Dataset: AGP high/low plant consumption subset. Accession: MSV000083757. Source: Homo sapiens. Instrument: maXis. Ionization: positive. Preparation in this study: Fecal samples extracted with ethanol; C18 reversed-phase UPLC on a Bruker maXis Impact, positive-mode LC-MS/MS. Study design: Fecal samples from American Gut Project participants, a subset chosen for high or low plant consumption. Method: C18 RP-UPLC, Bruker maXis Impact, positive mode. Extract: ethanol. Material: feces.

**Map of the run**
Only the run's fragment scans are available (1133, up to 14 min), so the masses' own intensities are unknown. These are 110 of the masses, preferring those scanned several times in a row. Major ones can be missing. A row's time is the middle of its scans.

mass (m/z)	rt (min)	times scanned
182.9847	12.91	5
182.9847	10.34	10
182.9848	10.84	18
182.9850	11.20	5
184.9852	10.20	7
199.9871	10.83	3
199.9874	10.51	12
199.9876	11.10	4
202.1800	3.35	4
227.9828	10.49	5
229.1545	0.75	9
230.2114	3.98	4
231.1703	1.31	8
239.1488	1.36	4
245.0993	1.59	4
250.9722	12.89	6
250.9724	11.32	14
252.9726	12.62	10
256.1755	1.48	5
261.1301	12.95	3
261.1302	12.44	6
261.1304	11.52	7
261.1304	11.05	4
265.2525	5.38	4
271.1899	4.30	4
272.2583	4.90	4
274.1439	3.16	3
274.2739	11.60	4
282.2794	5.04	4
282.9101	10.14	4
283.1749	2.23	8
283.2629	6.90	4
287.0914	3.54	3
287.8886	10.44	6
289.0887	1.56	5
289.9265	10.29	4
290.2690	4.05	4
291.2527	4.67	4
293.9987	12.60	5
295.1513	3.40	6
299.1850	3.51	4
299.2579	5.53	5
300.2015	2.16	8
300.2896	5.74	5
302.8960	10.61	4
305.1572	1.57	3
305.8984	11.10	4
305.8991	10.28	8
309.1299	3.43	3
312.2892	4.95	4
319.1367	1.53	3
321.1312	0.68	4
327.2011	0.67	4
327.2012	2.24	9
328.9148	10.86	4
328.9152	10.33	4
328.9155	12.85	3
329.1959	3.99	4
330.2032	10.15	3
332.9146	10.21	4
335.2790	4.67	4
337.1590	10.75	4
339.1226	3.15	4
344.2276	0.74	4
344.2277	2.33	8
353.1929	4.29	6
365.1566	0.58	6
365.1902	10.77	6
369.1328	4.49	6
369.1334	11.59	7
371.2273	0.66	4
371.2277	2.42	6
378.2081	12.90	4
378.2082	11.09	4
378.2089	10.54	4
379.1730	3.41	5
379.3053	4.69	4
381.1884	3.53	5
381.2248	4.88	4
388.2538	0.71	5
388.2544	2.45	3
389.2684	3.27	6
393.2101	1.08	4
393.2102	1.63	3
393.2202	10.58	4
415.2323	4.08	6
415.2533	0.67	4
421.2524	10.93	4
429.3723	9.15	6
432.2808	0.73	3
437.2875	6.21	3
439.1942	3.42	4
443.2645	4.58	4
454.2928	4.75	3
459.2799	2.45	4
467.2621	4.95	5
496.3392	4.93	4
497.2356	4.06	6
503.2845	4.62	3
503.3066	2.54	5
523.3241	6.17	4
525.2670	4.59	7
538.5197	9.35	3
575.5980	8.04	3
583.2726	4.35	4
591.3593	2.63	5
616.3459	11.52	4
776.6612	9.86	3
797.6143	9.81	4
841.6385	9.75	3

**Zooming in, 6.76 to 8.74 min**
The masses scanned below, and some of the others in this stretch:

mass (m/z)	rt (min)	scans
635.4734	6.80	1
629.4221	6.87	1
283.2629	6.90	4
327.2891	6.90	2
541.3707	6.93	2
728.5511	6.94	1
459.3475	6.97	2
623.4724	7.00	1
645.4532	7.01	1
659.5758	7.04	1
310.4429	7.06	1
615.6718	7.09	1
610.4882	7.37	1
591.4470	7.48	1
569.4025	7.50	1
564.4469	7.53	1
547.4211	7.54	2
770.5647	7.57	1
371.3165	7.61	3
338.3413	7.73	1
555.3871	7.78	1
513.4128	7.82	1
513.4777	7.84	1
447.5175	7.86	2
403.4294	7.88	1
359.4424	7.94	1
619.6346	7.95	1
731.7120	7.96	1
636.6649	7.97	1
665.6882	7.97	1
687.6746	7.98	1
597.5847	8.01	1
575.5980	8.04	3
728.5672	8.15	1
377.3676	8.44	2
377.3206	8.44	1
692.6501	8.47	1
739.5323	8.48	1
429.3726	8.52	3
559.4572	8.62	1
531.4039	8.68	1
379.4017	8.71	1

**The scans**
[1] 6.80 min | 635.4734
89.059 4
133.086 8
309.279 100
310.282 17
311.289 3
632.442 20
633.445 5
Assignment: Tentatively CCCCCCCCC=CCCCCCCCC(=O)OCCOCCOCCOCCOCCOCCOCCOCCO or a related isomer (C34H66O10, [M+H]+).
Peaks:
m/z 309.279 C20H37O2+

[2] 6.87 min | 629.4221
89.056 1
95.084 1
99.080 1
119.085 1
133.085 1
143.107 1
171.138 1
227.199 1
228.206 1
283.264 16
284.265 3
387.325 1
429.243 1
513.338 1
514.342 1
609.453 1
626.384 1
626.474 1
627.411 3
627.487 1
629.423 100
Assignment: Ion formula C32H62NaO10+; adduct and structure open. This scan alone may not settle the call.

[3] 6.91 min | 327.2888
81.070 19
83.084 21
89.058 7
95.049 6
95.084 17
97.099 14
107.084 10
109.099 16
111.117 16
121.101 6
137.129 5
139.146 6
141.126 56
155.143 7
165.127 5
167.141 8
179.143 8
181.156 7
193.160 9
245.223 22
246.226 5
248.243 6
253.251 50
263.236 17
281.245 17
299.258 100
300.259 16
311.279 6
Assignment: C20H39O3+; most likely C20H38O3 as [M+H]+. No structure assigned. This scan alone may not settle the call.
Peaks:
m/z 299.258 C18H35O3+ (C2H4 lost)
m/z 281.245 C18H33O2+ (C2H6O lost)
m/z 263.236 C18H31O+
m/z 253.251 C17H33O+ (C3H6O2 lost)
m/z 179.143 C12H19O+
m/z 165.127 C11H17O+
m/z 155.143 C10H19O+ (C10H20O2 lost)
m/z 141.126 C9H17O+ (C11H22O2 lost)
m/z 121.101 C9H13+
m/z 111.117 C8H15+
m/z 95.049 C6H7O+
m/z 81.070 C6H9+

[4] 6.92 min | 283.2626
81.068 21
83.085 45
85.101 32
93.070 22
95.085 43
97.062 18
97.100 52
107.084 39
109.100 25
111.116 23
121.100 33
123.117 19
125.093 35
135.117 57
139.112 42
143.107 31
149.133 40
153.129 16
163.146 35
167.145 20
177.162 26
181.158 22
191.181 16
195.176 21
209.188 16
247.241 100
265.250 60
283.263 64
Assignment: Ion formula C18H35O2+; adduct and structure open.
Peaks:
m/z 283.263 precursor
m/z 247.241 C18H31+ (2 H2O lost)
m/z 209.188 C14H25O+ (C4H10O lost)
m/z 181.158 C12H21O+ (C6H14O lost)
m/z 149.133 C11H17+
m/z 143.107 C8H15O2+ (C10H20 lost)
m/z 139.112 C9H15O+ (C9H20O lost)
m/z 135.117 C10H15+
m/z 123.117 C9H15+ (C9H20O2 lost)
m/z 111.116 C8H15+ (C10H20O2 lost)
m/z 97.100 C7H13+ (C11H22O2 lost)
m/z 95.085 C7H11+ (C11H24O2 lost)
m/z 93.070 C7H9+
m/z 85.101 C6H13+ (C12H22O2 lost)
m/z 83.085 C6H11+

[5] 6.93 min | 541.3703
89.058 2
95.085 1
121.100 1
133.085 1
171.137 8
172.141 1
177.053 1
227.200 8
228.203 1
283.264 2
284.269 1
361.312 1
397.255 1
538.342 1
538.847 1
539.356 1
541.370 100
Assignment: Tentatively CCCCCCCCCCCCCCCCCC(=O)OCCOCCOCCOCCOCC(=O)O or a related isomer (C28H54O8, [M+Na]+). This scan alone may not settle the call.
Peaks:
m/z 541.370 precursor
m/z 397.255 C20H38NaO6+ (C8H16O2 lost)
m/z 227.200 C14H27O2+
m/z 177.053 C10H9O3+
m/z 171.137 C10H19O2+
m/z 95.085 C7H11+

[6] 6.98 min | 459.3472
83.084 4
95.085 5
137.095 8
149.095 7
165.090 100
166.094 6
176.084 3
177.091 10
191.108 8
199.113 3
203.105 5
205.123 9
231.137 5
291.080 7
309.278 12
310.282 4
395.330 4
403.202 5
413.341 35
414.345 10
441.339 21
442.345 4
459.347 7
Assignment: Best ion formula, uncertain: C29H47O4+. Another ion of the same compound would help confirm this.
Peaks:
m/z 459.347 precursor
m/z 413.341 C28H45O2+ (CH2O2 lost)
m/z 395.330 C28H43O+ (CH2O2 + H2O lost)
m/z 309.278 C20H37O2+ (C9H10O2 lost)
m/z 231.137 C15H19O2+
m/z 165.090 C10H13O2+
m/z 149.095 C10H13O+
m/z 137.095 C9H13O+
m/z 95.085 C7H11+

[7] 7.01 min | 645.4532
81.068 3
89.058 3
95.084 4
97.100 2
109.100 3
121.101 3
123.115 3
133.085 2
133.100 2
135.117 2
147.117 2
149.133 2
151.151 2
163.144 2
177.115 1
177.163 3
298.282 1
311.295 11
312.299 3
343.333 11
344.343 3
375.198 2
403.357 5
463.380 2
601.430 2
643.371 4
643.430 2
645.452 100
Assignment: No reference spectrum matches. Formula: undetermined. Low-mass fragments fit 133.100 C10H13+, 121.101 C9H13+, 109.100 C8H13+.

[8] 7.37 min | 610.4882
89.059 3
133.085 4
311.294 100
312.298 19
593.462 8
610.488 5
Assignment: C32H68NO9+; most likely C32H64O9 as [M+NH4]+. No structure assigned. Class: Fatty Acyls.
Peaks:
m/z 610.488 precursor
m/z 593.462 C32H65O9+ (NH3 lost)
m/z 311.294 C20H39O2+

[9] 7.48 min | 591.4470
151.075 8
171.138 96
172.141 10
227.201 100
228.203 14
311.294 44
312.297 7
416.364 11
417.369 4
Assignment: Likely CCCCCCCCCCCC(=O)OCCOCCOCCOCCOCCOCCOC(=O)CCCCCCC or a close isomer (C32H62O9, [M+H]+).
Peaks:
m/z 311.294 C20H39O2+
m/z 227.201 C14H27O2+
m/z 171.138 C10H19O2+
m/z 151.075 C9H11O2+

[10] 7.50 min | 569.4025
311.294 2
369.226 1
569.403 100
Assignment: Tentatively CCCCCCCCCCCC(=O)OCCOCCOCCOCCOCCOC(=O)CCCCCCC or a related isomer (C30H58O8, [M+Na]+). Class: Glycerolipids. Another ion of the same compound would help confirm this.
Peaks:
m/z 569.403 precursor
m/z 311.294 C20H39O2+

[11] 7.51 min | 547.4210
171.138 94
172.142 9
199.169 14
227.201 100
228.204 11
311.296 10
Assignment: Appears at about the same time as scan 10, and together they fit one molecule, C30H58O8, as [M+Na]+ there and [M+H]+ here. The ion is then C30H59O8+.

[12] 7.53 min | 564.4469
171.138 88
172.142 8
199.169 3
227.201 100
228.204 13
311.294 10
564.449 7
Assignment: Appears at about the same time as scan 10, and the two masses fit one molecule, C30H58O8, as [M+Na]+ there and [M+NH4]+ here. So this ion is probably C30H62NO8+.

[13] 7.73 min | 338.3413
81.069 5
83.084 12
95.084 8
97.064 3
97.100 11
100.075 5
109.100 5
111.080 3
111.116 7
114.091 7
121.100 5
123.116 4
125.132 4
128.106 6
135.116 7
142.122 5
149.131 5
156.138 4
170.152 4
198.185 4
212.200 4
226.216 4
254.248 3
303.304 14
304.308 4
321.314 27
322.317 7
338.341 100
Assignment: Tentatively the lipid FA 22:1 amide (C22H43NO, [M+H]+).
Peaks:
m/z 338.341 precursor
m/z 321.314 C22H41O+ (NH3 lost)
m/z 303.304 C22H39+ (H2O + NH3 lost)
m/z 254.248 C16H32NO+ (C6H12 lost)
m/z 226.216 C14H28NO+ (C8H16 lost)
m/z 212.200 C13H26NO+ (C9H18 lost)
m/z 198.185 C12H24NO+ (C10H20 lost)
m/z 170.152 C10H20NO+ (C12H24 lost)
m/z 156.138 C9H18NO+ (C13H26 lost)
m/z 149.131 C11H17+
m/z 142.122 C8H16NO+ (C14H28 lost)
m/z 135.116 C10H15+
m/z 128.106 C7H14NO+
m/z 125.132 C9H17+
m/z 123.116 C9H15+
m/z 121.100 C9H13+
m/z 114.091 C6H12NO+
m/z 111.116 C8H15+
m/z 111.080 C7H11O+
m/z 109.100 C8H13+
m/z 100.075 C5H10NO+
m/z 97.100 C7H13+
m/z 97.064 C6H9O+
m/z 95.084 C7H11+
m/z 83.084 C6H11+
m/z 81.069 C6H9+

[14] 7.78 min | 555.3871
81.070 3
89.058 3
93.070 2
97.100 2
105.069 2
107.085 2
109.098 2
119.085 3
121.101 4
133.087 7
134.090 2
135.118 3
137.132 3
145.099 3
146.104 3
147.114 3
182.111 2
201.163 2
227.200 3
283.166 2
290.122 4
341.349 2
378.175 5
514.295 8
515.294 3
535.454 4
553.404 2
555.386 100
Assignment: Best ion formula, uncertain: C27H51N6O6+. The call may need more than this one scan.

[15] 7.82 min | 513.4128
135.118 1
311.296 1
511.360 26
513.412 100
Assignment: Best ion formula, uncertain: C28H58NaO6+. Another ion of the same compound would help confirm this.

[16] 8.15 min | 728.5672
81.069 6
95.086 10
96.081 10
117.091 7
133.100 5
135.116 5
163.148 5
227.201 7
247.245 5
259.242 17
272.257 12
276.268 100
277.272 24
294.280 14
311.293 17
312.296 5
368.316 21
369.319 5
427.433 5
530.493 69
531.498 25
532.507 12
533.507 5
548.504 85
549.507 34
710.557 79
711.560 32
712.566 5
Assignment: Lipid HexCer 35:2;O3 (C41H77NO9, [M+H]+); chains and positions are not fixed.
Peaks:
m/z 710.557 C41H76NO8+ (H2O lost)
m/z 533.507 C39H65+
m/z 532.507 C35H66NO2+ (C6H12O7 lost)
m/z 311.293 C20H39O2+
m/z 276.268 C19H34N+
m/z 272.257 C16H34NO2+
m/z 259.242 C19H31+
m/z 163.148 C12H19+
m/z 135.116 C10H15+
m/z 133.100 C10H13+
m/z 117.091 C6H13O2+
m/z 96.081 C6H10N+
m/z 95.086 C7H11+
m/z 81.069 C6H9+

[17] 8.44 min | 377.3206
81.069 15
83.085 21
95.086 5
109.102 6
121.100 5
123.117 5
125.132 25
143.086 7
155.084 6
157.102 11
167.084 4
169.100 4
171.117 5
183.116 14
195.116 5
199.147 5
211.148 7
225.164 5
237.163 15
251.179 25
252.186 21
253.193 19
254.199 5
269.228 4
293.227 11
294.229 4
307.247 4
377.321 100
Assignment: Ion formula C28H41+; adduct and structure open. Class: Steroids and steroid derivatives.
Peaks:
m/z 377.321 precursor
m/z 253.193 C19H25+ (C9H16 lost)
m/z 252.186 C19H24+•
m/z 251.179 C19H23+ (C9H18 lost)
m/z 237.163 C18H21+ (C10H20 lost)
m/z 211.148 C16H19+ (C12H22 lost)
m/z 199.147 C15H19+ (C13H22 lost)
m/z 195.116 C15H15+ (C13H26 lost)
m/z 183.116 C14H15+ (C14H26 lost)
m/z 171.117 C13H15+
m/z 169.100 C13H13+
m/z 167.084 C13H11+
m/z 155.084 C12H11+
m/z 125.132 C9H17+
m/z 123.117 C9H15+
m/z 121.100 C9H13+
m/z 83.085 C6H11+
m/z 81.069 C6H9+
Structure candidates, most likely first:
CC(C)C(C)C=CC(C)C1CCC2C3=CC=C4C=CCCC4(C)C3=CCC21C as [M+H]+ 10%
1alpha-hydroxyvitamin D2, C=C1C(=CC=C2CCCC3(C)C2CCC3C(C)C=CC(C)C(C)C)CC(O)CC1O as [M+H-2H2O]+ 3%
none of these 87%

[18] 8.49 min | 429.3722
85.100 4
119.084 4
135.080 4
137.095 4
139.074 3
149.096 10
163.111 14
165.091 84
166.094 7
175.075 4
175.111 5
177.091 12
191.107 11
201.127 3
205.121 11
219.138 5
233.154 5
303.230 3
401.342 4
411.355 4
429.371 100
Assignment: Ion formula C29H49O2+; adduct and structure open. Class: Prenol lipids.
Peaks:
m/z 429.371 precursor
m/z 233.154 C15H21O2+ (C14H28 lost)
m/z 219.138 C14H19O2+
m/z 205.121 C13H17O2+
m/z 191.107 C12H15O2+
m/z 177.091 C11H13O2+
m/z 175.111 C12H15O+
m/z 175.075 C11H11O2+
m/z 165.091 C10H13O2+
m/z 163.111 C11H15O+
m/z 149.096 C10H13O+
m/z 137.095 C9H13O+
m/z 135.080 C9H11O+
m/z 119.084 C9H11+
m/z 85.100 C6H13+
Structure candidates for C29H48O2 [M+H]+, most likely first:
Cc1c(C)c2c(c(C)c1O)CCC(C)(C=CCC(C)CCCC(C)CCCC(C)C)O2 26%
none of these 74%

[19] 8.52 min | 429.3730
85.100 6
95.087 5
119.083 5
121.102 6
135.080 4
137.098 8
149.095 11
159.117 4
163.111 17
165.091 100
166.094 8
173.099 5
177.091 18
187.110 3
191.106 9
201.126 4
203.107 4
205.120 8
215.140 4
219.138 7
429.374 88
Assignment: Ion formula C29H49O2+; adduct and structure open. This scan alone may not settle the call.

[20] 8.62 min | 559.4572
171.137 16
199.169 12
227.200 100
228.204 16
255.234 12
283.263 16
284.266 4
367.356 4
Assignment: Best ion formula, uncertain: C32H63O7+.
Peaks:
m/z 283.263 C18H35O2+
m/z 227.200 C14H27O2+
m/z 199.169 C12H23O2+
m/z 171.137 C10H19O2+
Structure candidates for C32H62O7 [M+H]+, most likely first:
CCCCCCCCCCCC(=O)OCCOCCOCCOCCOC(=O)CCCCCCCCCCC 43%
none of these 57%

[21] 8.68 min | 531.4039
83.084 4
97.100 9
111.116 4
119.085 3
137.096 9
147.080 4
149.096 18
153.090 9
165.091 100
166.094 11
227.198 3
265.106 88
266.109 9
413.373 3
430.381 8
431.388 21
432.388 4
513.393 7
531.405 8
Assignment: vitamin e succinate, C33H54O5, [M+H]+, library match (level 2). SMILES Cc1c(C)c2c(c(C)c1OC(=O)CCC(=O)O)CCC(C)(CCCC(C)CCCC(C)CCCC(C)C)O2 Branching and double-bond position are not determined by this spectrum. Class: Lipids and lipid-like molecules / Prenol lipids.
Peaks:
m/z 531.405 precursor
m/z 513.393 C33H53O4+ (H2O lost)
m/z 431.388 C29H51O2+ (C4H4O3 lost)
m/z 265.106 C14H17O5+
m/z 165.091 C10H13O2+
m/z 153.090 C9H13O2+
m/z 149.096 C10H13O+
m/z 147.080 C10H11O+
m/z 137.096 C9H13O+
m/z 111.116 C8H15+

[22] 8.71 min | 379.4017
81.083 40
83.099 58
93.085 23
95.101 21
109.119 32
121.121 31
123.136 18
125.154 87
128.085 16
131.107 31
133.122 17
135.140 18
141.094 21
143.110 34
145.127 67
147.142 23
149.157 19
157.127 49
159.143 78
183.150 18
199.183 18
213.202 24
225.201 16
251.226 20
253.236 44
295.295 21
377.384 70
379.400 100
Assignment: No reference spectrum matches. Formula: undetermined.

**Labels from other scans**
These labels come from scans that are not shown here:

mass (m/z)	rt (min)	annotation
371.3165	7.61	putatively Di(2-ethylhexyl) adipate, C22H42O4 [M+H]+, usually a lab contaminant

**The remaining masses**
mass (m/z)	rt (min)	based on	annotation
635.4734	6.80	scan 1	tentatively CCCCCCCCC=CCCCCCCCC(=O)OCCOCCOCCOCCOCCOCCOCCOCCO or an isomer, C34H66O10 [M+H]+, usually a lab contaminant
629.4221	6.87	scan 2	probably C32H62NaO10+
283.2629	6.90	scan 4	C18H35O2+
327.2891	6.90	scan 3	probably C20H38O3 [M+H]+
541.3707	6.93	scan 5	tentatively CCCCCCCCCCCCCCCCCC(=O)OCCOCCOCCOCCOCC(=O)O or an isomer, C28H54O8 [M+Na]+, usually a lab contaminant
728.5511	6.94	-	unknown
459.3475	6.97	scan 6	tentatively C29H47O4+
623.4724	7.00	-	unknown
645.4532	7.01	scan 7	unknown
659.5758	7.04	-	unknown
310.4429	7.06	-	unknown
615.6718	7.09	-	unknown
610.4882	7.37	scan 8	probably C32H64O9 [M+NH4]+
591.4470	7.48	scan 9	likely CCCCCCCCCCCC(=O)OCCOCCOCCOCCOCCOCCOC(=O)CCCCCCC or an isomer, C32H62O9 [M+H]+, usually a lab contaminant
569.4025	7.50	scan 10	tentatively CCCCCCCCCCCC(=O)OCCOCCOCCOCCOCCOC(=O)CCCCCCC or an isomer, C30H58O8 [M+Na]+, usually a lab contaminant
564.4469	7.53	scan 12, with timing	probably [M+NH4]+ of the molecule that gives 569.4025 (tentatively CCCCCCCCCCCC(=O)OCCOCCOCCOCCOCCOC(=O)CCCCCCC or an isomer), usually a lab contaminant
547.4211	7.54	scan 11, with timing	probably [M+H]+ of the molecule that gives 569.4025 (tentatively CCCCCCCCCCCC(=O)OCCOCCOCCOCCOCCOC(=O)CCCCCCC or an isomer), usually a lab contaminant
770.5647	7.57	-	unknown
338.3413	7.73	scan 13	tentatively FA 22:1 amide, C22H43NO [M+H]+, usually a lab contaminant
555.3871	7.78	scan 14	tentatively C27H51N6O6+
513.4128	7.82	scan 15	tentatively C28H58NaO6+
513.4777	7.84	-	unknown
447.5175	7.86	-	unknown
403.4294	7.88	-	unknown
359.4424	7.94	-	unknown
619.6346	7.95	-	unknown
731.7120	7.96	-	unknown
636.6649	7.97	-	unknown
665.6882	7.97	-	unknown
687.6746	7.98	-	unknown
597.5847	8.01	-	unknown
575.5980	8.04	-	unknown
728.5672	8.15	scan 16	HexCer 35:2;O3, C41H77NO9 [M+H]+
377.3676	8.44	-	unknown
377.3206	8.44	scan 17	C28H41+
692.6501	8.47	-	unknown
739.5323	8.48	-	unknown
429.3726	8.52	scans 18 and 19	C29H49O2+
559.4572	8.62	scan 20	tentatively C32H63O7+
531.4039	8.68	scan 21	putatively vitamin e succinate or an isomer, C33H54O5 [M+H]+
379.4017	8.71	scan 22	unknown

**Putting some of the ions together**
- At 7.50 min, 3 masses probably come from one molecule, tentatively CCCCCCCCCCCC(=O)OCCOCCOCCOCCOCCOC(=O)CCCCCCC or an isomer (C30H58O8), usually a lab contaminant: 569.4025 [M+Na]+, 547.4211 [M+H]+ and 564.4469 [M+NH4]+.